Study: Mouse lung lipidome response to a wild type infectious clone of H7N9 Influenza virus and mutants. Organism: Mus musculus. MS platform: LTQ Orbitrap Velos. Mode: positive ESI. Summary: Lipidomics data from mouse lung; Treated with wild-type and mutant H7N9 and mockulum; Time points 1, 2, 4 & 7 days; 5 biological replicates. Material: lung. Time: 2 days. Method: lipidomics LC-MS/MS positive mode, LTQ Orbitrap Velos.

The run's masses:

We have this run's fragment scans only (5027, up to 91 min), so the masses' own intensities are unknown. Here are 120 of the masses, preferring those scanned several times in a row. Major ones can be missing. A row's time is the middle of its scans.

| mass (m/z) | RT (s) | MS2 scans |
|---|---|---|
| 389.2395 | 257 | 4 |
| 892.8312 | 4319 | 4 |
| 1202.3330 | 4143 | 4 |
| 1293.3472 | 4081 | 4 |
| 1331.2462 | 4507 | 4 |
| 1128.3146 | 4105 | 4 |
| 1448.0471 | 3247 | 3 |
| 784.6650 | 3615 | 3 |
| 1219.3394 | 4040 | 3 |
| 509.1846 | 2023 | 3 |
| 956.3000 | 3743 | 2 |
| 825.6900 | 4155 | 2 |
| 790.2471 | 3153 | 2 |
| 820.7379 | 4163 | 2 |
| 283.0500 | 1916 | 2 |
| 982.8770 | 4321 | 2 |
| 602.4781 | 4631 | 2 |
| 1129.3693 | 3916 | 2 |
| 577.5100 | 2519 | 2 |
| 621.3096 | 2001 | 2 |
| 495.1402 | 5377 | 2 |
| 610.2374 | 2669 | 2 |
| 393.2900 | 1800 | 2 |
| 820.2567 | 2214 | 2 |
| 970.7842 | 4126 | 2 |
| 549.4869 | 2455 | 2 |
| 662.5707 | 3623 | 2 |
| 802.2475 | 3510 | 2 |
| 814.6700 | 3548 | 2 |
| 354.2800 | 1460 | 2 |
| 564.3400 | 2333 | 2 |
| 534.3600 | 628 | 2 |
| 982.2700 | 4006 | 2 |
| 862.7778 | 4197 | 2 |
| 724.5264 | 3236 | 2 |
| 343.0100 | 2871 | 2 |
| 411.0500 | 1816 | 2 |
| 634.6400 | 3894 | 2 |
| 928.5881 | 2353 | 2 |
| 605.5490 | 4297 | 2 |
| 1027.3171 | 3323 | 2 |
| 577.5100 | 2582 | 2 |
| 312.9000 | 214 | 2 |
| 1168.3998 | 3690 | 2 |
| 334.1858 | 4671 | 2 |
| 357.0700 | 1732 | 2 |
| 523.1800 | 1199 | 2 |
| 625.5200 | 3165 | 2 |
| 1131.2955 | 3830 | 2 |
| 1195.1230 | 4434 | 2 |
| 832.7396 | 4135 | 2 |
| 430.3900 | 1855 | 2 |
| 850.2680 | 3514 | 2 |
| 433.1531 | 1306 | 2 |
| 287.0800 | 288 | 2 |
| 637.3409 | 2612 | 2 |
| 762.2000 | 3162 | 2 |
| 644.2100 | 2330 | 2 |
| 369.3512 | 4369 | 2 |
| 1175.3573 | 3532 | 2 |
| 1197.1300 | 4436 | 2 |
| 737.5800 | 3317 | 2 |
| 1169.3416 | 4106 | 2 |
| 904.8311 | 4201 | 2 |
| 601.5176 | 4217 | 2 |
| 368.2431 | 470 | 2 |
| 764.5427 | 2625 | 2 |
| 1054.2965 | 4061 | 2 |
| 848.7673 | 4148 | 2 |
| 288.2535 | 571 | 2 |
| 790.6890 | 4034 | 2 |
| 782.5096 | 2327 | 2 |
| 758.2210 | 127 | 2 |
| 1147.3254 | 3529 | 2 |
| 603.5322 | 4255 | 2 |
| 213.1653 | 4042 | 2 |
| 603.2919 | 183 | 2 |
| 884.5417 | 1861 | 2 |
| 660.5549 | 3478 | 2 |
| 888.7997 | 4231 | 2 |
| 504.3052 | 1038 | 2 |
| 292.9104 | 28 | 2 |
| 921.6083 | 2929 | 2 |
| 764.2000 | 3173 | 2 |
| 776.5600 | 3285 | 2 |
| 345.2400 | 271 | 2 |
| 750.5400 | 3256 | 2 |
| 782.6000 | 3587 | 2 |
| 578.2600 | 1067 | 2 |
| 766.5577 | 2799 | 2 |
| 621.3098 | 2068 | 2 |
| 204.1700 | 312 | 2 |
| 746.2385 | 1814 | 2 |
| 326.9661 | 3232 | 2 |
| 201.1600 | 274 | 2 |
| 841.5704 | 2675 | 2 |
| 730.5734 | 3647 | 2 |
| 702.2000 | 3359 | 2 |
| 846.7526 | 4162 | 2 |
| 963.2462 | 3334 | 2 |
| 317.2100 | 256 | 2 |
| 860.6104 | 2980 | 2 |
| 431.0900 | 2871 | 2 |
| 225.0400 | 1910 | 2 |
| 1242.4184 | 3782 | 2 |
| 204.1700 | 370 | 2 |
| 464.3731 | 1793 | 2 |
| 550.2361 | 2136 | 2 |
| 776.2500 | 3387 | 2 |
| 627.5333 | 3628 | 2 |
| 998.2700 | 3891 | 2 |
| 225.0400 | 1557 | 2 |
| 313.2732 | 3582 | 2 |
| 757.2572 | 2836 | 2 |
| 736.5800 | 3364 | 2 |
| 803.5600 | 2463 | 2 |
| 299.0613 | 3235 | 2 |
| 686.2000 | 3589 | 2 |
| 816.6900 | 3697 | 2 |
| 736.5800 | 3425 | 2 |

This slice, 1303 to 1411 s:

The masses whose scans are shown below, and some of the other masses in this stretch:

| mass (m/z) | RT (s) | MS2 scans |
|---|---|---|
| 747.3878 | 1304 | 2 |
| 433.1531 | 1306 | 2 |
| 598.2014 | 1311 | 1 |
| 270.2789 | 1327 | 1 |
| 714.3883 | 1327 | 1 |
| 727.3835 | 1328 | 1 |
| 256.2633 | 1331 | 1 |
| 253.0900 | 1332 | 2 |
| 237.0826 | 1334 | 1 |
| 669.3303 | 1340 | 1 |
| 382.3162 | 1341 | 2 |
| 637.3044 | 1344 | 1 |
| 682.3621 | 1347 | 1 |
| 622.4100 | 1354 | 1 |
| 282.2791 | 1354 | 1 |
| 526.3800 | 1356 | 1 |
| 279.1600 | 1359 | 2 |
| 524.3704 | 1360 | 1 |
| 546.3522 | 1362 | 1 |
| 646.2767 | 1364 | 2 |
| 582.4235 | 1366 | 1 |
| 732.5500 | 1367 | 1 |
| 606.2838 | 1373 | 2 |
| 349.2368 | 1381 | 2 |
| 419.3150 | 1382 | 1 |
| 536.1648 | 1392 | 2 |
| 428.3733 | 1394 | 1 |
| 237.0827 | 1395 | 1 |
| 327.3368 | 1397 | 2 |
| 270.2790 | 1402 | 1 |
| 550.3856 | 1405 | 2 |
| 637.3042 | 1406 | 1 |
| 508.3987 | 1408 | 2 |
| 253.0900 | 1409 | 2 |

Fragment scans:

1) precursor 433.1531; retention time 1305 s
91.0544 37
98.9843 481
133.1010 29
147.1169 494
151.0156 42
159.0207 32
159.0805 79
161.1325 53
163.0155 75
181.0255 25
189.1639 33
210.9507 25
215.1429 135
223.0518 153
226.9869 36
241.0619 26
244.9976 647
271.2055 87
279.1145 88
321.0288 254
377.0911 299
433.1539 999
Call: Neutral losses: C4H8 to 377.0911. By mass alone: 161.1325 C12H17+, 147.1169 C11H15+, 91.0544 C7H7+. Tentative formulas, best first: C19H31O7P2+, score 0.27.

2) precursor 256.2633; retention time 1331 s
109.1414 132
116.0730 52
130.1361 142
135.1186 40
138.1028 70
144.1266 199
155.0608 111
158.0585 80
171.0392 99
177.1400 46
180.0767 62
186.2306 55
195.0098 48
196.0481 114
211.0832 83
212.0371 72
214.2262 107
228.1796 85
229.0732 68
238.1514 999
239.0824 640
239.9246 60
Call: Best ion formula, uncertain: C16H34NO+. A better scan would help confirm this. Much of the strong signal is not assigned to this ion.

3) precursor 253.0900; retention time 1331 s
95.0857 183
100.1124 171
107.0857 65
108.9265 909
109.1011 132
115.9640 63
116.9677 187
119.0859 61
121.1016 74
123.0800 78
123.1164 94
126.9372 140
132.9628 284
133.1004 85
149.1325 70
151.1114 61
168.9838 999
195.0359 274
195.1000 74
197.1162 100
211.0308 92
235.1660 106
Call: By mass alone: 149.1325 C11H17+, 123.1164 C9H15+, 121.1016 C9H13+, 119.0859 C9H11+, 109.1011 C8H13+, 107.0857 C8H11+, 95.0857 C7H11+.

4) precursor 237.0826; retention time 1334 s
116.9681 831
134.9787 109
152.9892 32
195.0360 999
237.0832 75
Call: Reads as inorganic or metal-containing ion.

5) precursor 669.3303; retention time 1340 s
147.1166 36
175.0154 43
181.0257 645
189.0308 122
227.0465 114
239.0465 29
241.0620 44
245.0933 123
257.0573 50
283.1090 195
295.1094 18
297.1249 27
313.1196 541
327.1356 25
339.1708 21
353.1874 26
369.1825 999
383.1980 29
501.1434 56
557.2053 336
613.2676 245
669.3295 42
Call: Neutral losses: C4H8 to 613.2676. Tentative formulas, best first: C41H46N2NaO5+, score 0.14.

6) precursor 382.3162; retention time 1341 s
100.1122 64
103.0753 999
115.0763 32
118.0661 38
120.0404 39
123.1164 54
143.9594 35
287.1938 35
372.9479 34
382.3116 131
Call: By mass alone: 123.1164 C9H15+, 103.0753 C5H11O2+, 100.1122 C6H14N+.

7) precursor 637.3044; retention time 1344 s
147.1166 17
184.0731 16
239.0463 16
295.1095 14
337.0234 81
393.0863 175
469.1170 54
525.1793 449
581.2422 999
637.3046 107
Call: [M+H]+ of C33H50O8P2; best candidate, uncertain: CC(C)(C)c1ccc(OP2(=O)OCC3(CO2)COP(=O)(Oc2ccc(C(C)(C)C)cc2C(C)(C)C)OC3)c(C(C)(C)C)c1. A better scan would help confirm this.
Possible structures for C33H50O8P2 [M+H]+ (probability):
  CC(C)(C)c1ccc(OP2(=O)OCC3(CO2)COP(=O)(Oc2ccc(C(C)(C)C)cc2C(C)(C)C)OC3)c(C(C)(C)C)c1, p=0.57
  other, p=0.43
Peak assignments:
  m/z 637.3046 precursor
  m/z 581.2422 C29H43O8P2+ loss of C4H8
  m/z 525.1793 C25H35O8P2+ loss of C8H16
  m/z 469.1170 C21H27O8P2+ loss of C12H24
  m/z 393.0863 C15H23O8P2+
  m/z 337.0234 C11H15O8P2+

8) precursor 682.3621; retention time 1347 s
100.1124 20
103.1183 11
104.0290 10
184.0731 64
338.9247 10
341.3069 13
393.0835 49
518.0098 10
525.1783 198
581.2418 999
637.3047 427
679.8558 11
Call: Neutral losses: C2H7N to 637.3047. Tentative formulas, best first: C35H56NO10S+, score 0.12.

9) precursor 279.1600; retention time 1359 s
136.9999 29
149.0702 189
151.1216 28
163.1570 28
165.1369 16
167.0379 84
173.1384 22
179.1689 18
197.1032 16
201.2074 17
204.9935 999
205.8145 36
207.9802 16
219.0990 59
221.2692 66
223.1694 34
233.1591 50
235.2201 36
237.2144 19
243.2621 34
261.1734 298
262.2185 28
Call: The ion is C16H23O4+. A better scan would help confirm this. Much of the strong signal is not assigned to this ion.

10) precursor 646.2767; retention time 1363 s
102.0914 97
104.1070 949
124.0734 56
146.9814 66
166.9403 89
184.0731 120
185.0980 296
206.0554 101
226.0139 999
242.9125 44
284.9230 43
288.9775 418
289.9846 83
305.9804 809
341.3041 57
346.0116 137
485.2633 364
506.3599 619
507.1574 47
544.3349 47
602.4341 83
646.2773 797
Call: C32H44N3O9S+; most likely C32H43N3O9S as [M+H]+. No structure assigned. A better scan would help confirm this.
Possible structures for C32H43N3O9S [M+H]+ (probability):
  CCN(CC)c1ccc2c(c1)OC(=CC=C1C(=O)N(CCCCCC(=O)O)C(=O)N(CCCS(=O)(=O)O)C1=O)C=C2C(C)(C)C, p=0.34
  other, p=0.66
Peak assignments:
  m/z 646.2773 precursor
  m/z 346.0116 C14H8N3O6S+
  m/z 206.0554 C9H8N3O3+
  m/z 104.1070 C5H14NO+
  m/z 102.0914 C5H12NO+

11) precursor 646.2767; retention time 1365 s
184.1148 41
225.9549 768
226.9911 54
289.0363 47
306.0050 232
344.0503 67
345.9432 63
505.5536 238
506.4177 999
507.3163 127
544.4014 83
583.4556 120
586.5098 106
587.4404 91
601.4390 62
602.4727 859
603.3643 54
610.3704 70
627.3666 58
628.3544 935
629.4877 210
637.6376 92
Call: Best ion formula, uncertain: C32H44N3O9S+. A better scan would help confirm this. Much of the strong signal is not assigned to this ion.

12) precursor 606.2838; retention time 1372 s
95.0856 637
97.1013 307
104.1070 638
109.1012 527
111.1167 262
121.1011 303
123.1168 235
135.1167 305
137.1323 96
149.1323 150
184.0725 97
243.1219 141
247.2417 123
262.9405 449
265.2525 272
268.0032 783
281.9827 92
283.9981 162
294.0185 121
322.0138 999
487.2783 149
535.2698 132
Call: By mass alone: 149.1323 C11H17+, 137.1323 C10H17+, 135.1167 C10H15+, 123.1168 C9H15+, 121.1011 C9H13+, 111.1167 C8H15+, 109.1012 C8H13+, 104.1070 C5H14NO+, 97.1013 C7H13+, 95.0856 C7H11+.

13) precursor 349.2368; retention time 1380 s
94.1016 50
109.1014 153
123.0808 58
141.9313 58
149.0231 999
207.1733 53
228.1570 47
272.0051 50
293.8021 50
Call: C21H33O4+; most likely C21H32O4 as [M+H]+. No structure assigned.
Peak assignments:
  m/z 149.0231 C8H5O3+
  m/z 123.0808 C8H11O+
  m/z 109.1014 C8H13+

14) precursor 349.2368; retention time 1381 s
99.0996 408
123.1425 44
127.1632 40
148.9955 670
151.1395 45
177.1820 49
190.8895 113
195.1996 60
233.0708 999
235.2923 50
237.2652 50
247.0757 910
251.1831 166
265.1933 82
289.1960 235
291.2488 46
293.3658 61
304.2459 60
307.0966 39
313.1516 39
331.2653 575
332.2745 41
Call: The ion is C21H33O4+. A better scan would help confirm this. Much of the strong signal is not assigned to this ion.

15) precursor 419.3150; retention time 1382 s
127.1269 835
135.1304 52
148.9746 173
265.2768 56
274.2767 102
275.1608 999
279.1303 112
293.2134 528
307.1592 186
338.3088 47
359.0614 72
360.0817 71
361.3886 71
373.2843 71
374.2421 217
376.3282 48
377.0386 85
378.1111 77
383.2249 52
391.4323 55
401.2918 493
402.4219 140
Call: Best ion formula, uncertain: C26H43O4+. Much of the strong signal is not assigned to this ion.

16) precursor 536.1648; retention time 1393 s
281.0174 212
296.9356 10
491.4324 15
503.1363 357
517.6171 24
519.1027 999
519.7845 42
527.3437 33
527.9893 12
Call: Reads as siloxane background ion. A better scan would help confirm this.

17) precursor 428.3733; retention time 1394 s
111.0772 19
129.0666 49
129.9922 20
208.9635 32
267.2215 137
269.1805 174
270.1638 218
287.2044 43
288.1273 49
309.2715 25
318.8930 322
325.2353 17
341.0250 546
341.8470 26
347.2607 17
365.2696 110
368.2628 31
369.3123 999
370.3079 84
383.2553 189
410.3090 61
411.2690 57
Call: Best ion formula, uncertain: C25H50NO4+. A better scan would help confirm this. Much of the strong signal is not assigned to this ion.

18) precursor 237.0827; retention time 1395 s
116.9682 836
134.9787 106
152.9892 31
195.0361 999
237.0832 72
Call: Reads as inorganic or metal-containing ion.

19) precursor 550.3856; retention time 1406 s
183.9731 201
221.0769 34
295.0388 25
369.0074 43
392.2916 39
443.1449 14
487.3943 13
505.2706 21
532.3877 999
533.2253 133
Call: Best ion formula, uncertain: C28H57NO7P+. Much of the strong signal is not assigned to this ion.

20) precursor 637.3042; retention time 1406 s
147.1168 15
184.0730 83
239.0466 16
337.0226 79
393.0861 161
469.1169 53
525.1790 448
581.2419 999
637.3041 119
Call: Neutral losses: C4H8 to 581.2419. Tentative formulas, best first: C28H46N4NaO11+, score 0.10.

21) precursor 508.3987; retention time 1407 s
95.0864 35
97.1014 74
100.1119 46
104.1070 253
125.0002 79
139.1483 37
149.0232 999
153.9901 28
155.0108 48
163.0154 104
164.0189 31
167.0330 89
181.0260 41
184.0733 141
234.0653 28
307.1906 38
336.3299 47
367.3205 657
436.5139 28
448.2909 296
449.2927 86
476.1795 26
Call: Best ion formula, uncertain: C30H54NO5+. A better scan would help confirm this.
Peak assignments:
  m/z 367.3205 C23H43O3+ loss of C7H11NO2
  m/z 167.0330 C8H7O4+
  m/z 149.0232 C8H5O3+
  m/z 104.1070 C5H14NO+
  m/z 100.1119 C6H14N+
  m/z 97.1014 C7H13+

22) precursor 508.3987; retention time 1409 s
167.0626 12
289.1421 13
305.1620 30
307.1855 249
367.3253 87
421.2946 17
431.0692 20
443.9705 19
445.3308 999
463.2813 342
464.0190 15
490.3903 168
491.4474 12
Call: Best ion formula, uncertain: C30H54NO5+. A better scan would help confirm this.
Peak assignments:
  m/z 490.3903 C30H52NO4+ loss of H2O
  m/z 445.3308 C28H45O4+

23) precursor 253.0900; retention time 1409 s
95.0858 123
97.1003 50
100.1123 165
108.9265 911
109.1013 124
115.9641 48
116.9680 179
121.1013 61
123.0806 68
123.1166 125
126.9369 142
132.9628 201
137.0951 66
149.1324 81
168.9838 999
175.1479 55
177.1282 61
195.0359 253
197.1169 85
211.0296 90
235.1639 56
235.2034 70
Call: By mass alone: 149.1324 C11H17+, 123.1166 C9H15+, 123.0806 C8H11O+, 121.1013 C9H13+, 109.1013 C8H13+, 95.0858 C7H11+.

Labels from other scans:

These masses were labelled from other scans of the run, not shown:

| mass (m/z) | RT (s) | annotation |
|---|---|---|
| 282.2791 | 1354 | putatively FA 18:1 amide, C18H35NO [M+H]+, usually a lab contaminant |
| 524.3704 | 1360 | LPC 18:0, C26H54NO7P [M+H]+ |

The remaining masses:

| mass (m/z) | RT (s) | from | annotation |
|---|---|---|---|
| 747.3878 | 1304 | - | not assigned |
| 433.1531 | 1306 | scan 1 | not assigned |
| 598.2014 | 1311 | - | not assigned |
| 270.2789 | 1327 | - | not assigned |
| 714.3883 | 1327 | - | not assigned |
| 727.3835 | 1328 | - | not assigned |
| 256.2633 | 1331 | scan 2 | tentatively C16H34NO+ (the spectrum may be mixed) |
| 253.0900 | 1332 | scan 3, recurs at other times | not assigned (perhaps background, or a peak's tail) |
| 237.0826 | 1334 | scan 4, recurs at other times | probably an inorganic or metal-containing ion (perhaps background, or a peak's tail) |
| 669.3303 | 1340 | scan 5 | not assigned |
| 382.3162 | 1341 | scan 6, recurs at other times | not assigned (perhaps background, or a peak's tail) |
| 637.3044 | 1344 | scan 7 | tentatively CC(C)(C)c1ccc(OP2(=O)OCC3(CO2)COP(=O)(Oc2ccc(C(C)(C)C)cc2C(C)(C)C)OC3)c(C(C)(C)C)c1, C33H50O8P2 [M+H]+, usually a lab contaminant |
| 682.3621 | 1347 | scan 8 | not assigned |
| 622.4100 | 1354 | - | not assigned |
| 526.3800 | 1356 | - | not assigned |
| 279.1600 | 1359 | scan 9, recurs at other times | probably C16H23O4+ (the spectrum may be mixed) (perhaps background, or a peak's tail) |
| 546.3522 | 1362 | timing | probably [M+Na]+ of the molecule that gives 524.3704 (LPC 18:0) |
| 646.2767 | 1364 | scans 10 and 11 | probably C32H43N3O9S [M+H]+ |
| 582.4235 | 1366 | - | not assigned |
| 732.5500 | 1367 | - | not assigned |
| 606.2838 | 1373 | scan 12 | not assigned |
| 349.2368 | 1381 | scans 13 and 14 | probably C21H32O4 [M+H]+ |
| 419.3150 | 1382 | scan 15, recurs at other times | tentatively C26H43O4+ (the spectrum may be mixed) (perhaps background, or a peak's tail) |
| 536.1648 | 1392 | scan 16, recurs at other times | probably a siloxane background ion (perhaps background, or a peak's tail) |
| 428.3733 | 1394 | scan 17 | tentatively C25H50NO4+ (the spectrum may be mixed) |
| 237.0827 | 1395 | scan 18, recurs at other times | probably an inorganic or metal-containing ion (perhaps background, or a peak's tail) |
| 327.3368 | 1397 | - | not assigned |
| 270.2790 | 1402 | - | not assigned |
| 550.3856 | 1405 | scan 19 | tentatively C28H57NO7P+ (the spectrum may be mixed) |
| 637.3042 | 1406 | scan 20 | not assigned |
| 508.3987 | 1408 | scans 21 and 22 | tentatively C30H54NO5+ |
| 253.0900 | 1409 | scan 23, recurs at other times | not assigned (perhaps background, or a peak's tail) |

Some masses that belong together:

- At 1360 s, 2 masses probably come from one molecule, LPC 18:0 (C26H54NO7P): 524.3704 [M+H]+ and 546.3522 [M+Na]+.